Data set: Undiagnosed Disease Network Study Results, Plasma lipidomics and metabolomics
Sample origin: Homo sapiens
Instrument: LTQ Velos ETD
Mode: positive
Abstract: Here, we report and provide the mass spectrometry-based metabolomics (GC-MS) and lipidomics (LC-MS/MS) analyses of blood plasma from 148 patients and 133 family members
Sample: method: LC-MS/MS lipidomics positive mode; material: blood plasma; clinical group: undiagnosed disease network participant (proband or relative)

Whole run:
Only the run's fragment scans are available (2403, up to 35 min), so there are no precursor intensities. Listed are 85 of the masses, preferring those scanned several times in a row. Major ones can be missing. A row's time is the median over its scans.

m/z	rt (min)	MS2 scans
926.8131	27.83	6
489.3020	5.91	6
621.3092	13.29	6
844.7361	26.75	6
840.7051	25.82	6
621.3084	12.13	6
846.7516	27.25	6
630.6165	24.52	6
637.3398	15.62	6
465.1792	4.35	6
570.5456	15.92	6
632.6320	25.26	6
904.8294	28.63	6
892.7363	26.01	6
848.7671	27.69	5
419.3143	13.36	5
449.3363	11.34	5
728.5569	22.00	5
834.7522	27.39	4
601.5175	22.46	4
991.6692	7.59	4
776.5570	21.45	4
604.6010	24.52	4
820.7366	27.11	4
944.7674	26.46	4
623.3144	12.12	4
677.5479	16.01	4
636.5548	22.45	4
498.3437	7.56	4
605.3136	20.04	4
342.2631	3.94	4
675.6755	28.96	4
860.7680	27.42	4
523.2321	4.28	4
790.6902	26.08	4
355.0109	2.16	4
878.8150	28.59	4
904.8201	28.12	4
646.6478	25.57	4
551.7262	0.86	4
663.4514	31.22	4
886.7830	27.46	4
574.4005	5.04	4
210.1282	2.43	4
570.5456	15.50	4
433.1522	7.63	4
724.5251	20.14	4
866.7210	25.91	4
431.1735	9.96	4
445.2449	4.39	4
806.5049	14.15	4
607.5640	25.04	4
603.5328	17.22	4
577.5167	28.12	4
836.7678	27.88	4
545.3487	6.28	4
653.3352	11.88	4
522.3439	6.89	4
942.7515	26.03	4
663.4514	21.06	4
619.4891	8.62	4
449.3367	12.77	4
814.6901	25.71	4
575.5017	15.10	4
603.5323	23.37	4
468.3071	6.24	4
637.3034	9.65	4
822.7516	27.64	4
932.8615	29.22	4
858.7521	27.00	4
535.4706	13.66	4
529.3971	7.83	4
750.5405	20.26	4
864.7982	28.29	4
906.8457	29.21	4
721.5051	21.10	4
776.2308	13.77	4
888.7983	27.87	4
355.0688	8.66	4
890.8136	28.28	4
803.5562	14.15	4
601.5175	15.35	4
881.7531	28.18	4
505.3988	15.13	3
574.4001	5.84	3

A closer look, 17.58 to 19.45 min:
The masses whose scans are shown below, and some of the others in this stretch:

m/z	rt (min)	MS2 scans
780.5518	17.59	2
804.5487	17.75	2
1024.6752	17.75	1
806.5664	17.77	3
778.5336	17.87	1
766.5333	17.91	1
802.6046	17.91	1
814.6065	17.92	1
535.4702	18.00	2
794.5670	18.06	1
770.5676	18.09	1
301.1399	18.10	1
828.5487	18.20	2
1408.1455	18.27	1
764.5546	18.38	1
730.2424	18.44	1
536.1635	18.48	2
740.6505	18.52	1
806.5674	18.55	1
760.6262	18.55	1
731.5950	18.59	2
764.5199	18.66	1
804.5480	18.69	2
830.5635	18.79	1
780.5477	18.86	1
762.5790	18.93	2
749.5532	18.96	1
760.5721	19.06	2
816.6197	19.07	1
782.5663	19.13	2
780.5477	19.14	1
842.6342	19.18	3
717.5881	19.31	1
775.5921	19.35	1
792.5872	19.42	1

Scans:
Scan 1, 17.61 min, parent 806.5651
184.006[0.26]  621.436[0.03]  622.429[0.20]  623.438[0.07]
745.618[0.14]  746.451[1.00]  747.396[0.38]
Ion formula C46H81NO8P+; adduct and structure open. A better scan would help confirm this. Some main peaks are unassigned, so the spectrum may be mixed.

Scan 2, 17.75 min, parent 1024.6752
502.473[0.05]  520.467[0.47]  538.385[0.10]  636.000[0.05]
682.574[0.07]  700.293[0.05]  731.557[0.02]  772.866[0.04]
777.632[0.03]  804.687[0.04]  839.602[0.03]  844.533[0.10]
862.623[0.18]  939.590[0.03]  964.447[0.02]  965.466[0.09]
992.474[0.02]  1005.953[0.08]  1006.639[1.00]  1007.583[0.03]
C52H98NO18+; most likely C52H97NO18 as [M+H]+. No structure assigned. A better scan would help confirm this. Confidence 0.71.
Peak assignments:
- 1006.639 = C52H94O18+•
- 862.623 = C46H88NO13+
Candidates for C52H97NO18 [M+H]+, with the chance of each:
- CCCCCCCCCCCCCC=CC(O)C(COC1OC(CO)C(OC2OC(CO)C(OC3OC(CO)C(O)C(O)C3O)C(O)C2O)C(O)C1O)NC(=O)CCCCCCCCCCCCCCC: 0.10
- something else: 0.90

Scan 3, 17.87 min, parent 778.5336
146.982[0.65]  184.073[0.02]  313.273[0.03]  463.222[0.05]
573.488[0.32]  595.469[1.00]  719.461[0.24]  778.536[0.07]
Ion formula probably C42H78NNaO8P+. Confidence 0.51. Likely class: Glycerophospholipids.
Peak assignments:
- 778.536 = C42H78NNaO8P+ precursor
- 719.461 = C39H69NaO8P+ loss of C3H9N
- 573.488 = C37H65O4+
- 463.222 = C23H37NaO6P+
- 146.982 = C2H5NaO4P+

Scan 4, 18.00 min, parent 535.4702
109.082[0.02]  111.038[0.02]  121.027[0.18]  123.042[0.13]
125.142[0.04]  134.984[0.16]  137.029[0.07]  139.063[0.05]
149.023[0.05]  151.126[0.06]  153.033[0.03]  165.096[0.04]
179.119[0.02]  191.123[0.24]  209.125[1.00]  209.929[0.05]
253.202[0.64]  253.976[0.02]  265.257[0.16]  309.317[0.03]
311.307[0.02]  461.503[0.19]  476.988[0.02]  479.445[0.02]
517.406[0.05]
Ion formula C34H63O4+; adduct and structure open. A better scan would help confirm this. Some main peaks are unassigned, so the spectrum may be mixed.

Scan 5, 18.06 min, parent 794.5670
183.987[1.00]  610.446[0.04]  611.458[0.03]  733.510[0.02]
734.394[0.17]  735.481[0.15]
Ion formula probably C45H81NO8P+.

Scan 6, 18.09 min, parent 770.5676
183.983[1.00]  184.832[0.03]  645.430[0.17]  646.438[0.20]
Ion formula probably C43H81NO8P+. A better scan would help confirm this. Some main peaks are unassigned, so the spectrum may be mixed.

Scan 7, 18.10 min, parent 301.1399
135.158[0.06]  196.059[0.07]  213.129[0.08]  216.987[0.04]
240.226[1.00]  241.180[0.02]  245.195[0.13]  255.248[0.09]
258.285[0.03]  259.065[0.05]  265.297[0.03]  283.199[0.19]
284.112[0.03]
Ion formula C16H22NaO4+; adduct and structure open. Another ion of the same compound would help confirm this.

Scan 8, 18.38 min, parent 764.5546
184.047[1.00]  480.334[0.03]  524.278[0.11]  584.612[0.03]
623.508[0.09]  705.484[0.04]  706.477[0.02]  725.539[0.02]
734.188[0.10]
Ion formula probably C44H79NO7P+. A better scan would help confirm this.

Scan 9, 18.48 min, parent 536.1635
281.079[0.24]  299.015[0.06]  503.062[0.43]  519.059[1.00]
Likely siloxane background ion. A better scan would help confirm this. Confidence 0.93.

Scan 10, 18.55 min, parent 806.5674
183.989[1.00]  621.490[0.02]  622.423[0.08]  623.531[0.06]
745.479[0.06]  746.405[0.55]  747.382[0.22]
Ion formula C46H81NO8P+; adduct and structure open. A better scan would help confirm this.

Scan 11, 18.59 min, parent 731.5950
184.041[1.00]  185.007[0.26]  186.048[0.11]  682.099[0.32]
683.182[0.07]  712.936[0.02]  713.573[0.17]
Ion formula probably C41H82N2O6P+. What was isolated is the M+2 isotope of that ion.

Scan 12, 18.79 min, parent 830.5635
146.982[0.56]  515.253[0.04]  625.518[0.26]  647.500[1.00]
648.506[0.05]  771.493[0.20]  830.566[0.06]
C46H82NNaO8P+; most likely C46H82NO8P as [M+Na]+. No structure assigned. Confidence 0.78. Likely class: Glycerophospholipids.
Peak assignments:
- 830.566 = C46H82NNaO8P+ precursor
- 771.493 = C43H73NaO8P+ loss of C3H9N
- 625.518 = C41H69O4+
- 515.253 = C27H41NaO6P+
- 146.982 = C2H5NaO4P+

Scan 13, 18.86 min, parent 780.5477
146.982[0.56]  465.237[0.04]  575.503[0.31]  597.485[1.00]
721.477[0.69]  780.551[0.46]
C42H80NNaO8P+; most likely C42H80NO8P as [M+Na]+. No structure assigned. Confidence 0.83. Likely class: Glycerophospholipids.
Peak assignments:
- 780.551 = C42H80NNaO8P+ precursor
- 721.477 = C39H71NaO8P+ loss of C3H9N
- 575.503 = C37H67O4+
- 146.982 = C2H5NaO4P+

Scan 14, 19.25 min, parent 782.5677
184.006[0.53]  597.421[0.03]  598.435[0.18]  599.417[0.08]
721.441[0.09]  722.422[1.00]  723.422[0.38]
Ion formula probably C44H81NO8P+. A better scan would help confirm this. Some main peaks are unassigned, so the spectrum may be mixed.

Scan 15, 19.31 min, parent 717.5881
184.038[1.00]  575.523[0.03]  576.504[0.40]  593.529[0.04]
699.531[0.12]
Ion formula probably C40H82N2O6P+. A better scan would help confirm this.

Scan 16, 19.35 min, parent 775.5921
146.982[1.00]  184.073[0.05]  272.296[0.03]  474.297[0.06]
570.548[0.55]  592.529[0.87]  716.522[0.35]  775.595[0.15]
Ion formula probably C42H84N2O8P+. Confidence 0.79. Likely class: Glycerophospholipids. A better scan would help confirm this.
Peak assignments:
- 775.595 = C42H84N2O8P+ precursor
- 716.522 = C39H75NO8P+ loss of C3H9N
- 592.529 = C37H70NO4+
- 474.297 = C24H45NO6P+
- 184.073 = C5H15NO4P+

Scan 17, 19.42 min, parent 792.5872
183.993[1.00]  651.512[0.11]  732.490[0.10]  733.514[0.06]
Ion formula probably C46H83NO7P+. A better scan would help confirm this.

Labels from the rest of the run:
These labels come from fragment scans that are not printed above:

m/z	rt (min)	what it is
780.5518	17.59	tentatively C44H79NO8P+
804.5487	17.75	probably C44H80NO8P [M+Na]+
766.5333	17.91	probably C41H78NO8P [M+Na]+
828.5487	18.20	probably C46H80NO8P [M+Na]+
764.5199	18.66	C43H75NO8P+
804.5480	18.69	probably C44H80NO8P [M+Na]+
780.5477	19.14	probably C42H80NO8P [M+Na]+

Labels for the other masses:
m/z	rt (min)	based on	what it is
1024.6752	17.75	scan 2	probably C52H97NO18 [M+H]+
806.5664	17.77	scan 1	probably C46H81NO8P+ (the spectrum may be mixed)
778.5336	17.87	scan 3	tentatively C42H78NNaO8P+
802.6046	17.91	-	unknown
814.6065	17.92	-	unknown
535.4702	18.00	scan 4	probably C34H63O4+ (the spectrum may be mixed)
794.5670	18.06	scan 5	tentatively C45H81NO8P+
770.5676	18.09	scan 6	tentatively C43H81NO8P+ (the spectrum may be mixed)
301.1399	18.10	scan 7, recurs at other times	probably C16H22NaO4+ (perhaps background, or a peak's tail)
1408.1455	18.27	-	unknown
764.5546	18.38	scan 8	tentatively C44H79NO7P+
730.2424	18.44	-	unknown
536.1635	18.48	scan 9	probably a siloxane background ion
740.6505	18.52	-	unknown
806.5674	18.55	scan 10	probably C46H81NO8P+
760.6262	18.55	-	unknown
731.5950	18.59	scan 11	perhaps an isotope peak of C41H82N2O6P+
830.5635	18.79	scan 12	probably C46H82NO8P [M+Na]+
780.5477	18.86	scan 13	probably C42H80NO8P [M+Na]+
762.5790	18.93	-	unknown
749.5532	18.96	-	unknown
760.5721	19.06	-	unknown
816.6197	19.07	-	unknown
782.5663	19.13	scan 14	tentatively C44H81NO8P+ (the spectrum may be mixed)
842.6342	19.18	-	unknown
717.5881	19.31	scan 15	tentatively C40H82N2O6P+
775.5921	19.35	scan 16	tentatively C42H84N2O8P+
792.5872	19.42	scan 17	tentatively C46H83NO7P+